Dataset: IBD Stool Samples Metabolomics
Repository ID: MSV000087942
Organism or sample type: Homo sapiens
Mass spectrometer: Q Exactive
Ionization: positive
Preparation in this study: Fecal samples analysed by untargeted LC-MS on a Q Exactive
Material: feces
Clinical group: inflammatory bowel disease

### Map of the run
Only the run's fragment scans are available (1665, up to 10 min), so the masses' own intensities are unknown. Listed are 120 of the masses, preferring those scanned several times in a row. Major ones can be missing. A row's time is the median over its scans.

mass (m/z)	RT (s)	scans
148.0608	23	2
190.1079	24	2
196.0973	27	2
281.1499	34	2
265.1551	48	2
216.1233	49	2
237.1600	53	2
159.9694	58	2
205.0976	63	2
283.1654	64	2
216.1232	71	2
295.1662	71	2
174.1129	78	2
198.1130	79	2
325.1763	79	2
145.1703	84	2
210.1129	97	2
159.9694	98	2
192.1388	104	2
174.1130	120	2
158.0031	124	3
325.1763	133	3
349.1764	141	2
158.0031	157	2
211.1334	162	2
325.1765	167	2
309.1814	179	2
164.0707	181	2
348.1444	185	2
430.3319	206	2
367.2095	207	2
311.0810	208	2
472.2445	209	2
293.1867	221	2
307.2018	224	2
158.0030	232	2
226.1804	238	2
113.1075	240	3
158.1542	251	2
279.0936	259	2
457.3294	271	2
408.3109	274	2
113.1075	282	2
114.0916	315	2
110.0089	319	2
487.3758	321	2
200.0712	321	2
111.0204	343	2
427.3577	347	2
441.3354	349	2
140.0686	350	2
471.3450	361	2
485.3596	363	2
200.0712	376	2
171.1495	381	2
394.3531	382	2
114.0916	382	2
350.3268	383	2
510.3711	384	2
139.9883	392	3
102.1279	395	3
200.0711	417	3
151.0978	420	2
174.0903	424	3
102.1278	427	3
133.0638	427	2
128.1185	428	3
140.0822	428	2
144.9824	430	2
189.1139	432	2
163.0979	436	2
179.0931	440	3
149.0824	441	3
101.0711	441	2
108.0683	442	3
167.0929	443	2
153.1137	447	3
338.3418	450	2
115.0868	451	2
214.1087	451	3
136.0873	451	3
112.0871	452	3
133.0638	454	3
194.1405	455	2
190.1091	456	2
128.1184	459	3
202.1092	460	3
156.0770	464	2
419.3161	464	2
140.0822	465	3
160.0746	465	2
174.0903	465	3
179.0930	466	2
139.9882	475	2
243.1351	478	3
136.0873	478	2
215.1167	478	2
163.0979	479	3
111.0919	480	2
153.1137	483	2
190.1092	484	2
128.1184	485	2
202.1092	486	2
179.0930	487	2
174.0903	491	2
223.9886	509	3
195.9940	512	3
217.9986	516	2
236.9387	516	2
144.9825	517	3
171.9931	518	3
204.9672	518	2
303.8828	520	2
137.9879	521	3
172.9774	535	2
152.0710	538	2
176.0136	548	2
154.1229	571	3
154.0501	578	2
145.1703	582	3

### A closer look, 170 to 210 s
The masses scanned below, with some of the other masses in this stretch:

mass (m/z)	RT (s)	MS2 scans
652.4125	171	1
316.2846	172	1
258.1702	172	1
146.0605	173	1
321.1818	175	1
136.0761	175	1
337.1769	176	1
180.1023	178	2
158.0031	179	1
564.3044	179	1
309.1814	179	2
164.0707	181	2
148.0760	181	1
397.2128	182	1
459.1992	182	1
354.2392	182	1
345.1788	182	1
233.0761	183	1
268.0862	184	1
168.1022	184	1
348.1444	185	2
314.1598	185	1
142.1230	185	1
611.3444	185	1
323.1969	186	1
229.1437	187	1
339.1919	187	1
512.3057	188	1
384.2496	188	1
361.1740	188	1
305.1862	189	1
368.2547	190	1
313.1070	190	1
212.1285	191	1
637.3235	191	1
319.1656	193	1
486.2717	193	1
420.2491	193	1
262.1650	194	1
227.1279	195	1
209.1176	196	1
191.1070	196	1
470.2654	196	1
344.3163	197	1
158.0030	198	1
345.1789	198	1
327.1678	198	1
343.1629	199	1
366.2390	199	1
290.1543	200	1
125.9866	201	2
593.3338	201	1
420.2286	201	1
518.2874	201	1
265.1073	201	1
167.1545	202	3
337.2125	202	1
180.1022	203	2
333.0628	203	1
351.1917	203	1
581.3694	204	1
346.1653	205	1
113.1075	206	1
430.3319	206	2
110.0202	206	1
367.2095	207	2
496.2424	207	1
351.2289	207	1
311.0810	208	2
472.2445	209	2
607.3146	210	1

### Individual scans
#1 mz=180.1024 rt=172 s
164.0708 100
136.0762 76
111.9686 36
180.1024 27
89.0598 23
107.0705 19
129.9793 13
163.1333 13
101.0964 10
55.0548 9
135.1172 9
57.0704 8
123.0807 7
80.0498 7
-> Ion formula C10H14NO2+; adduct and structure open. (p = 0.99).
Peak formulas, by exact mass: 55.0548 C4H7+; 57.0704 C4H9+; 80.0498 C5H6N+; 123.0807 C8H11O+; 136.0762 C8H10NO+; 164.0708 C9H10NO2+; 180.1024 C10H14NO2+ (precursor)

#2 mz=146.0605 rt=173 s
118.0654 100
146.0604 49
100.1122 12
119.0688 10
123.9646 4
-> Ion formula C9H8NO+; adduct and structure open. (p = 1.00). Likely class: Indoles and derivatives.
Peak formulas, by exact mass: 118.0654 C8H8N+; 146.0604 C9H8NO+ (precursor)

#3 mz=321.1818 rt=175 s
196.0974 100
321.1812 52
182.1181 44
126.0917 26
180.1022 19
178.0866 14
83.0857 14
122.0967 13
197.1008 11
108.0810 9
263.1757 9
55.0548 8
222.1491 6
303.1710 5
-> Ion formula probably C17H25N2O4+. (p = 0.81).
Peak formulas, by exact mass: 55.0548 C4H7+; 83.0857 C6H11+; 108.0810 C7H10N+; 122.0967 C8H12N+; 126.0917 C7H12NO+; 178.0866 C10H12NO2+; 180.1022 C10H14NO2+; 182.1181 C10H16NO2+; 196.0974 C10H14NO3+; 222.1491 C13H20NO2+; 263.1757 C15H23N2O2+; 303.1710 C17H23N2O3+; 321.1812 C17H25N2O4+ (precursor)

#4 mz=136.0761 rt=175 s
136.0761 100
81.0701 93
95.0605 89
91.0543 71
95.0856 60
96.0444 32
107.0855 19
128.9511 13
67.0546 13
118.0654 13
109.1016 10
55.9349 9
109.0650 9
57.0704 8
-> Ion formula C8H10NO+; adduct and structure open. (p = 0.97).
Peak formulas, by exact mass: 67.0546 C5H7+; 81.0701 C6H9+; 91.0543 C7H7+; 96.0444 C5H6NO+; 109.0650 C7H9O+; 118.0654 C8H8N+; 136.0761 C8H10NO+ (precursor)

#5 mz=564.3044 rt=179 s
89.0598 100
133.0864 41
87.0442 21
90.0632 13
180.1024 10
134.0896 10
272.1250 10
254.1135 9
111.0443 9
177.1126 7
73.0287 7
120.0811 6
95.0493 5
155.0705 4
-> Ion formula probably C27H42N5O8+. A better scan would help confirm this. (p = 0.78).
Peak formulas, by exact mass: 73.0287 C3H5O2+; 87.0442 C4H7O2+; 95.0493 C6H7O+; 111.0443 C6H7O2+; 120.0811 C8H10N+; 155.0705 C8H11O3+; 180.1024 C10H14NO2+; 254.1135 C11H16N3O4+; 272.1250 C11H18N3O5+

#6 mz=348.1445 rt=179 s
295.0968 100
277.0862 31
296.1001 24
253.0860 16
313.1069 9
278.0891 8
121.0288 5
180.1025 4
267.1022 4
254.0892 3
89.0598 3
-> Likely formula C18H18O6 ([M+NH4]+, ion C18H22NO6+). (p = 0.97).
Peak formulas, by exact mass: 121.0288 C7H5O2+; 253.0860 C16H13O3+; 277.0862 C18H13O3+; 295.0968 C18H15O4+; 313.1069 C18H17O5+
Candidates for C18H18O6 [M+NH4]+, with the chance of each: O=C(O)CCc1ccc(Oc2cc(CCC(=O)O)ccc2O)cc1 (9%); O=C(O)CCc1ccc(O)c(-c2cc(CCC(=O)O)ccc2O)c1 (8%); O=C(O)CC(c1cccc(O)c1)C(CC(=O)O)c1cccc(O)c1 (in silico) (3%); other (80%)

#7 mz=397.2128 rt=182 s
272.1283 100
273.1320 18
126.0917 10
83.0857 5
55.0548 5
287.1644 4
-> Ion formula probably C23H29N2O4+. (p = 0.67).
Peak formulas, by exact mass: 55.0548 C4H7+; 83.0857 C6H11+; 126.0917 C7H12NO+; 272.1283 C16H18NO3+; 287.1644 C18H23O3+

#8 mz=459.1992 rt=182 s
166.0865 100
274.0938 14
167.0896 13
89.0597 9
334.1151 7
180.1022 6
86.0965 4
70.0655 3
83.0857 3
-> By mass alone: 89.0597 C4H9O2+. Formula candidates: C21H35N2O5S2+, score 0.11. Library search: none.

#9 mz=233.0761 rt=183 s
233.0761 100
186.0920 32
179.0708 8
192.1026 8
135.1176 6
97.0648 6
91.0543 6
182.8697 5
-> By mass alone: 91.0543 C7H7+. No formula scored well. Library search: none.

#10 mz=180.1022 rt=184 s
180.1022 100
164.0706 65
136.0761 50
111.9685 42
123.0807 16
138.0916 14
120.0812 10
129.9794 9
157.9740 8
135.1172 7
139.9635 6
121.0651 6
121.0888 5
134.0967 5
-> Ion formula C10H14NO2+; adduct and structure open. (p = 1.00).
Peak formulas, by exact mass: 120.0812 C8H10N+; 121.0651 C8H9O+; 123.0807 C8H11O+; 134.0967 C9H12N+; 136.0761 C8H10NO+; 138.0916 C8H12NO+; 164.0706 C9H10NO2+; 180.1022 C10H14NO2+ (precursor)

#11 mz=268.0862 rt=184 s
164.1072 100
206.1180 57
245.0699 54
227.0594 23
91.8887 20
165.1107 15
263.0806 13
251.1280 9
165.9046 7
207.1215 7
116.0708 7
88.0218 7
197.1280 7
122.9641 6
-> By mass alone: 164.1072 C10H14NO+, 116.0708 C5H10NO2+. No formula scored well. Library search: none.

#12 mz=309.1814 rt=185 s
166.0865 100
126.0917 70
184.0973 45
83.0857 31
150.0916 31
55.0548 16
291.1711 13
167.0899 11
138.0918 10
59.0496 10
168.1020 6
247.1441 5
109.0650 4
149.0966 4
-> Ion formula probably C16H25N2O4+. (p = 0.51).
Peak formulas, by exact mass: 55.0548 C4H7+; 59.0496 C3H7O+; 83.0857 C6H11+; 109.0650 C7H9O+; 126.0917 C7H12NO+; 138.0918 C8H12NO+; 149.0966 C10H13O+; 150.0916 C9H12NO+; 166.0865 C9H12NO2+; 168.1020 C9H14NO2+; 184.0973 C9H14NO3+; 247.1441 C14H19N2O2+; 291.1711 C16H23N2O3+

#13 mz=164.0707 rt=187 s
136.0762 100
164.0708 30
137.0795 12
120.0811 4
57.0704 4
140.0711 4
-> Ion formula C9H10NO2+; adduct and structure open. (p = 0.95).
Peak formulas, by exact mass: 120.0811 C8H10N+; 136.0762 C8H10NO+; 164.0708 C9H10NO2+ (precursor)

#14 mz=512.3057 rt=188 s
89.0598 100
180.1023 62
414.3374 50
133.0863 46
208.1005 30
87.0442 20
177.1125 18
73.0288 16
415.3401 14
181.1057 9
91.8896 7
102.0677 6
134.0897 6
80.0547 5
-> Ion formula probably C27H46NO6S+. A better scan would help confirm this. (p = 0.68).
Peak formulas, by exact mass: 73.0288 C3H5O2+; 87.0442 C4H7O2+; 180.1023 C10H14NO2+; 208.1005 C8H18NO3S+; 414.3374 C27H44NO2+
Candidates for C27H45NO6S [M+H]+, with the chance of each: CC1CNC2C(C)C3C(CC4C5CCC6CC(OS(=O)(=O)O)CCC6(C)C5CCC43C)OC2(O)C1 (in silico) (10%); other (90%)

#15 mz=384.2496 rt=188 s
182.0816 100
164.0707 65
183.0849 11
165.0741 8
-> Formula candidates: C19H34N3O5+, score 0.75. The first would be C19H33N3O5 as [M+H]+. Assuming C19H34N3O5+: peaks explained: 182.0816 C9H12NO3+, 164.0707 C9H10NO2+. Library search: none.

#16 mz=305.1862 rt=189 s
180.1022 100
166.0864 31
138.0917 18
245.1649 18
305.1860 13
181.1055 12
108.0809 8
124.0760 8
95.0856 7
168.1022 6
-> Ion formula C17H25N2O3+; adduct and structure open. (p = 0.98).
Peak formulas, by exact mass: 95.0856 C7H11+; 108.0809 C7H10N+; 124.0760 C7H10NO+; 138.0917 C8H12NO+; 166.0864 C9H12NO2+; 168.1022 C9H14NO2+; 180.1022 C10H14NO2+; 245.1649 C15H21N2O+; 305.1860 C17H25N2O3+ (precursor)

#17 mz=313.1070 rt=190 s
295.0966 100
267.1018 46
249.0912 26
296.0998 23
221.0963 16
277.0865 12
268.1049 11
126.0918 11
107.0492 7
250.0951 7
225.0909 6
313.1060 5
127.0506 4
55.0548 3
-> Likely formula C18H16O5 ([M+H]+, ion C18H17O5+). (p = 0.85).
Peak formulas, by exact mass: 107.0492 C7H7O+; 221.0963 C16H13O+; 225.0909 C15H13O2+; 249.0912 C17H13O2+; 267.1018 C17H15O3+; 277.0865 C18H13O3+; 295.0966 C18H15O4+; 313.1060 C18H17O5+ (precursor)

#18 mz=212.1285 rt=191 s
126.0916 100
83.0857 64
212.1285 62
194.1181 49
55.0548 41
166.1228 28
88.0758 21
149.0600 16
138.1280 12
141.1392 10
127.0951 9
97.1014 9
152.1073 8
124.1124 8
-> Ion formula C11H18NO3+; adduct and structure open. (p = 1.00).
Peak formulas, by exact mass: 55.0548 C4H7+; 83.0857 C6H11+; 88.0758 C4H10NO+; 97.1014 C7H13+; 124.1124 C8H14N+; 126.0916 C7H12NO+; 138.1280 C9H16N+; 149.0600 C9H9O2+; 152.1073 C9H14NO+; 166.1228 C10H16NO+; 194.1181 C11H16NO2+; 212.1285 C11H18NO3+ (precursor)

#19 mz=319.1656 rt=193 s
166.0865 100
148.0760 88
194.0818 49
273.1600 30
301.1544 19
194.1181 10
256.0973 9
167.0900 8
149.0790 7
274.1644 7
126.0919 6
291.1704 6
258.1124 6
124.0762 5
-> Likely formula C17H22N2O4 ([M+H]+, ion C17H23N2O4+). (p = 0.93).
Peak formulas, by exact mass: 124.0762 C7H10NO+; 126.0919 C7H12NO+; 148.0760 C9H10NO+; 166.0865 C9H12NO2+; 194.0818 C10H12NO3+; 194.1181 C11H16NO2+; 256.0973 C15H14NO3+; 258.1124 C15H16NO3+; 273.1600 C16H21N2O2+; 291.1704 C16H23N2O3+; 301.1544 C17H21N2O3+

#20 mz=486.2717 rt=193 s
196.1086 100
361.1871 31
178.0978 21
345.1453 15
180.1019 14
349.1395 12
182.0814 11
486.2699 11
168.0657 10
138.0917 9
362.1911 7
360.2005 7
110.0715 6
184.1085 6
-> By mass alone: 168.0657 C8H10NO3+, 138.0917 C8H12NO+, 110.0715 C5H8N3+. Formula candidates: C25H36N5O5+, score 0.19. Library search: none.

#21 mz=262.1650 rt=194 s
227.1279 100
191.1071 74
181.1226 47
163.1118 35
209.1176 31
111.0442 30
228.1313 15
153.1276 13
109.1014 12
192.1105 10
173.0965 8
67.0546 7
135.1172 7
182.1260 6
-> Likely formula C12H20O5 ([M+NH4]+, ion C12H24NO5+). (p = 0.99).
Peak formulas, by exact mass: 67.0546 C5H7+; 109.1014 C8H13+; 111.0442 C6H7O2+; 135.1172 C10H15+; 153.1276 C10H17O+; 163.1118 C11H15O+; 173.0965 C12H13O+; 181.1226 C11H17O2+; 191.1071 C12H15O2+; 209.1176 C12H17O3+; 227.1279 C12H19O4+

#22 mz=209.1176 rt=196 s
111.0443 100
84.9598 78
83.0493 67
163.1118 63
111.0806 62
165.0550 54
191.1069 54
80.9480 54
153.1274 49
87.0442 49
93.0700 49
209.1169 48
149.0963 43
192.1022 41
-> Ion formula C12H17O3+; adduct and structure open. May be an in-source fragment. (p = 0.97).
Peak formulas, by exact mass: 83.0493 C5H7O+; 87.0442 C4H7O2+; 93.0700 C7H9+; 111.0443 C6H7O2+; 111.0806 C7H11O+; 149.0963 C10H13O+; 153.1274 C10H17O+; 163.1118 C11H15O+; 165.0550 C9H9O3+; 191.1069 C12H15O2+; 209.1169 C12H17O3+ (precursor)

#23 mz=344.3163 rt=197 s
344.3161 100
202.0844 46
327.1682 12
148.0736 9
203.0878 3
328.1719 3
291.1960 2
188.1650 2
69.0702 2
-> Ion formula probably C20H42NO3+. A better scan would help confirm this.

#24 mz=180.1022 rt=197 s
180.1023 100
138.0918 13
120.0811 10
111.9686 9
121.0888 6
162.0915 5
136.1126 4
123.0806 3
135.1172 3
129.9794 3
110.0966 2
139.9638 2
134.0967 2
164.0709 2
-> Ion formula C10H14NO2+; adduct and structure open. (p = 1.00).
Peak formulas, by exact mass: 110.0966 C7H12N+; 120.0811 C8H10N+; 121.0888 C8H11N+•; 123.0806 C8H11O+; 134.0967 C9H12N+; 136.1126 C9H14N+; 138.0918 C8H12NO+; 162.0915 C10H12NO+; 164.0709 C9H10NO2+; 180.1023 C10H14NO2+ (precursor)

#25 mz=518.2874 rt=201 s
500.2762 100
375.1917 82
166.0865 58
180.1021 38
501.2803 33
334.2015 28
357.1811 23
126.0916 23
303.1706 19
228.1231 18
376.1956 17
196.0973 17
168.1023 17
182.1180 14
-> Losses from the precursor: H2O to 500.2762. Formula candidates: C27H40N3O7+, score 0.58. The first would be C27H39N3O7 as [M+H]+. Assuming C27H40N3O7+: assigned ions: 500.2762 C27H38N3O6+, 375.1917 C20H27N2O5+, 357.1811 C20H25N2O4+, 334.2015 C19H28NO4+, 303.1706 C17H23N2O3+, 228.1231 C11H18NO4+, 196.0973 C10H14NO3+, 182.1180 C10H16NO2+, 180.1021 C10H14NO2+, 168.1023 C9H14NO2+, 166.0865 C9H12NO2+, 126.0916 C7H12NO+. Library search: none.

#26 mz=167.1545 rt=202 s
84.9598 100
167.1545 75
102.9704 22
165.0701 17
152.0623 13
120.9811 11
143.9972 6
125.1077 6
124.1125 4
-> Ion formula probably C10H19N2+. This spectrum alone may not be enough to confirm it.

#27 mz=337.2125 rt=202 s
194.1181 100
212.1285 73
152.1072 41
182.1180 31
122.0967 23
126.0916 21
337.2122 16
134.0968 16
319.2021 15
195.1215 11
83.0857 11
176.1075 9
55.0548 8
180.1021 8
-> Likely formula C18H28N2O4 ([M+H]+, ion C18H29N2O4+). A better scan would help confirm this. (p = 0.72).
Peak formulas, by exact mass: 55.0548 C4H7+; 83.0857 C6H11+; 122.0967 C8H12N+; 126.0916 C7H12NO+; 134.0968 C9H12N+; 152.1072 C9H14NO+; 176.1075 C11H14NO+; 180.1021 C10H14NO2+; 182.1180 C10H16NO2+; 194.1181 C11H16NO2+; 212.1285 C11H18NO3+; 319.2021 C18H27N2O3+; 337.2122 C18H29N2O4+ (precursor)

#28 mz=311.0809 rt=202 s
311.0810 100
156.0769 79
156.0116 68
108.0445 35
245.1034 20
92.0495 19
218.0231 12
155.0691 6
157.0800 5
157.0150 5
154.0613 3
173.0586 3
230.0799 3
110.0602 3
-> [M+H]+, C12H14N4O4S, COc1cc(NS(=O)(=O)c2ccc(N)cc2)nc(OC)n1, Sulfadimethoxine [level 2] Could also be Sulfadoxine (COc1ncnc(NS(=O)(=O)c2ccc(N)cc2)c1OC). Class: Benzenoids > Benzene and substituted derivatives.
Peak formulas, by exact mass: 92.0495 C6H6N+; 108.0445 C6H6NO+; 110.0602 C6H8NO+; 154.0613 C6H8N3O2+; 156.0116 C6H6NO2S+; 156.0769 C6H10N3O2+; 218.0231 C6H8N3O4S+; 245.1034 C12H13N4O2+; 311.0810 C12H15N4O4S+ (precursor)

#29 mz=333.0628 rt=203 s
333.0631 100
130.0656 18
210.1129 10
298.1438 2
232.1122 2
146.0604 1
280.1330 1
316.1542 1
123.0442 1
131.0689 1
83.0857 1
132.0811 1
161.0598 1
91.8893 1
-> Appears at about the same time as scan 28, and together they fit one molecule, C12H14N4O4S, as [M+H]+ there and [M+Na]+ here. [M+Na]+ of C12H14N4O4S, probably Sulfadimethoxine, COc1cc(NS(=O)(=O)c2ccc(N)cc2)nc(OC)n1. (p = 0.74). Likely class: Benzene and substituted derivatives. Another ion of the same compound would help confirm this.
Peak formulas, by exact mass: 83.0857 C6H11+; 123.0442 C7H7O2+; 130.0656 C9H8N+; 132.0811 C9H10N+; 146.0604 C9H8NO+; 161.0598 C10H9O2+; 333.0631 C12H14N4NaO4S+ (precursor)

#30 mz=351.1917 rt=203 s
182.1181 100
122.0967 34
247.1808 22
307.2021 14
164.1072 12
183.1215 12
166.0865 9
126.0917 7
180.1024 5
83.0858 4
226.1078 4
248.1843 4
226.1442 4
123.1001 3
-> Ion formula probably C18H27N2O5+. (p = 0.83).
Peak formulas, by exact mass: 83.0858 C6H11+; 122.0967 C8H12N+; 126.0917 C7H12NO+; 164.1072 C10H14NO+; 166.0865 C9H12NO2+; 180.1024 C10H14NO2+; 182.1181 C10H16NO2+; 226.1078 C11H16NO4+; 247.1808 C15H23N2O+; 307.2021 C17H27N2O3+

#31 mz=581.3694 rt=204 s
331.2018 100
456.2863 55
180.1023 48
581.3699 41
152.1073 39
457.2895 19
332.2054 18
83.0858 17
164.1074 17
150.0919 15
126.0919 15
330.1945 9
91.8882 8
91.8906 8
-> Ion formula probably C33H49N4O5+. (p = 0.51).
Peak formulas, by exact mass: 83.0858 C6H11+; 126.0919 C7H12NO+; 150.0919 C9H12NO+; 152.1073 C9H14NO+; 164.1074 C10H14NO+; 180.1023 C10H14NO2+; 331.2018 C19H27N2O3+; 456.2863 C26H38N3O4+; 581.3699 C33H49N4O5+ (precursor)

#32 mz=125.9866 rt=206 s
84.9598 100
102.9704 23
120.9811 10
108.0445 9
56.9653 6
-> Reads as calcium adduct ion (CaC3H4NO2+). (p = 0.65)

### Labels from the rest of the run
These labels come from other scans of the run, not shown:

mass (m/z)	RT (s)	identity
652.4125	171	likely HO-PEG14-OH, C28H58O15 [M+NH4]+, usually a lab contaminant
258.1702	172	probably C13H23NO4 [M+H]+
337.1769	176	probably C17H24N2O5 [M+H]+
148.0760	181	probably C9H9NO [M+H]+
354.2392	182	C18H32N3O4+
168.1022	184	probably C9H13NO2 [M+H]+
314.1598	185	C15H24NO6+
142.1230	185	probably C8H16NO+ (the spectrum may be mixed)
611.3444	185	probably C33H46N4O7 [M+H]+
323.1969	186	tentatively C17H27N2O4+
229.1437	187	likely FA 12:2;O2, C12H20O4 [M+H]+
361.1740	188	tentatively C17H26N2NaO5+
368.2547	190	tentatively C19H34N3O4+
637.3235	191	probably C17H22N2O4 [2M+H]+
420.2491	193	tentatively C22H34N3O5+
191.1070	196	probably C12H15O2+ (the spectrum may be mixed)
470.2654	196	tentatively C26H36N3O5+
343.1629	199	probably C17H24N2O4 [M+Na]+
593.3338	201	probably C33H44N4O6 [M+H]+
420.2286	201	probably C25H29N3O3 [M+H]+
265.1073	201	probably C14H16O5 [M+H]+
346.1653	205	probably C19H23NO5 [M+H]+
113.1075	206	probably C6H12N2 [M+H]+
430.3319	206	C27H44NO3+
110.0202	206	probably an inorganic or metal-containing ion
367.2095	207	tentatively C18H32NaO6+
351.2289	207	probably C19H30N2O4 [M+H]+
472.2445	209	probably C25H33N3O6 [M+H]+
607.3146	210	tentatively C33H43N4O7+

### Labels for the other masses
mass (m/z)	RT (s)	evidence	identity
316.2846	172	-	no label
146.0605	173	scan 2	C9H8NO+
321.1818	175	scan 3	tentatively C17H25N2O4+
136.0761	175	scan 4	C8H10NO+
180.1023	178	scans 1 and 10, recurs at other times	C10H14NO2+ (perhaps background, or a peak's tail)
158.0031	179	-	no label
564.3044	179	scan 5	tentatively C27H42N5O8+
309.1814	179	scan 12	tentatively C16H25N2O4+
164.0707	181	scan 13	C9H10NO2+
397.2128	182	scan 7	tentatively C23H29N2O4+
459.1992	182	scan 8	no label
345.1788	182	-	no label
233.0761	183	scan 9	no label
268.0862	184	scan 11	no label
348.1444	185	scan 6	probably C18H18O6 [M+NH4]+
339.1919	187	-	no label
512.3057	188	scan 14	tentatively C27H46NO6S+
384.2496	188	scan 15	no label
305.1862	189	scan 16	C17H25N2O3+
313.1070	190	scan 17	probably C18H16O5 [M+H]+
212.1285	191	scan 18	C11H18NO3+
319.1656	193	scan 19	probably C17H22N2O4 [M+H]+
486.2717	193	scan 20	no label
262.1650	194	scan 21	probably C12H20O5 [M+NH4]+
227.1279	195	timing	probably [M+H-H2O]+ of the molecule that gives 262.1650 (C12H20O5)
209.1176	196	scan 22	C12H17O3+
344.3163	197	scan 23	tentatively C20H42NO3+
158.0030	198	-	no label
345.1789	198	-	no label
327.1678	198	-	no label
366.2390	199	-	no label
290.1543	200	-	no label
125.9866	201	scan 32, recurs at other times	probably a calcium adduct ion (perhaps background, or a peak's tail)
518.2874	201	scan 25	no label
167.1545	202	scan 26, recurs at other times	tentatively C10H19N2+ (perhaps background, or a peak's tail)
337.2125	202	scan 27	probably C18H28N2O4 [M+H]+
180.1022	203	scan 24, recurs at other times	C10H14NO2+ (perhaps background, or a peak's tail)
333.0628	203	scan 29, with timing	probably [M+Na]+ of the molecule that gives 311.0810 (putatively Sulfadimethoxine or an isomer), often an added standard
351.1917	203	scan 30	tentatively C18H27N2O5+
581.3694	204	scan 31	tentatively C33H49N4O5+
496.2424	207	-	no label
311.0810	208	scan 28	putatively Sulfadimethoxine or an isomer, C12H14N4O4S [M+H]+, often an added standard

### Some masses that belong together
- At 194 s, 2 masses probably come from one molecule, C12H20O5: 262.1650 [M+NH4]+ and 227.1279 [M+H-H2O]+.
- At 208 s, 2 masses probably come from one molecule, putatively Sulfadimethoxine or an isomer (C12H14N4O4S), often an added standard: 311.0810 [M+H]+ and 333.0628 [M+Na]+.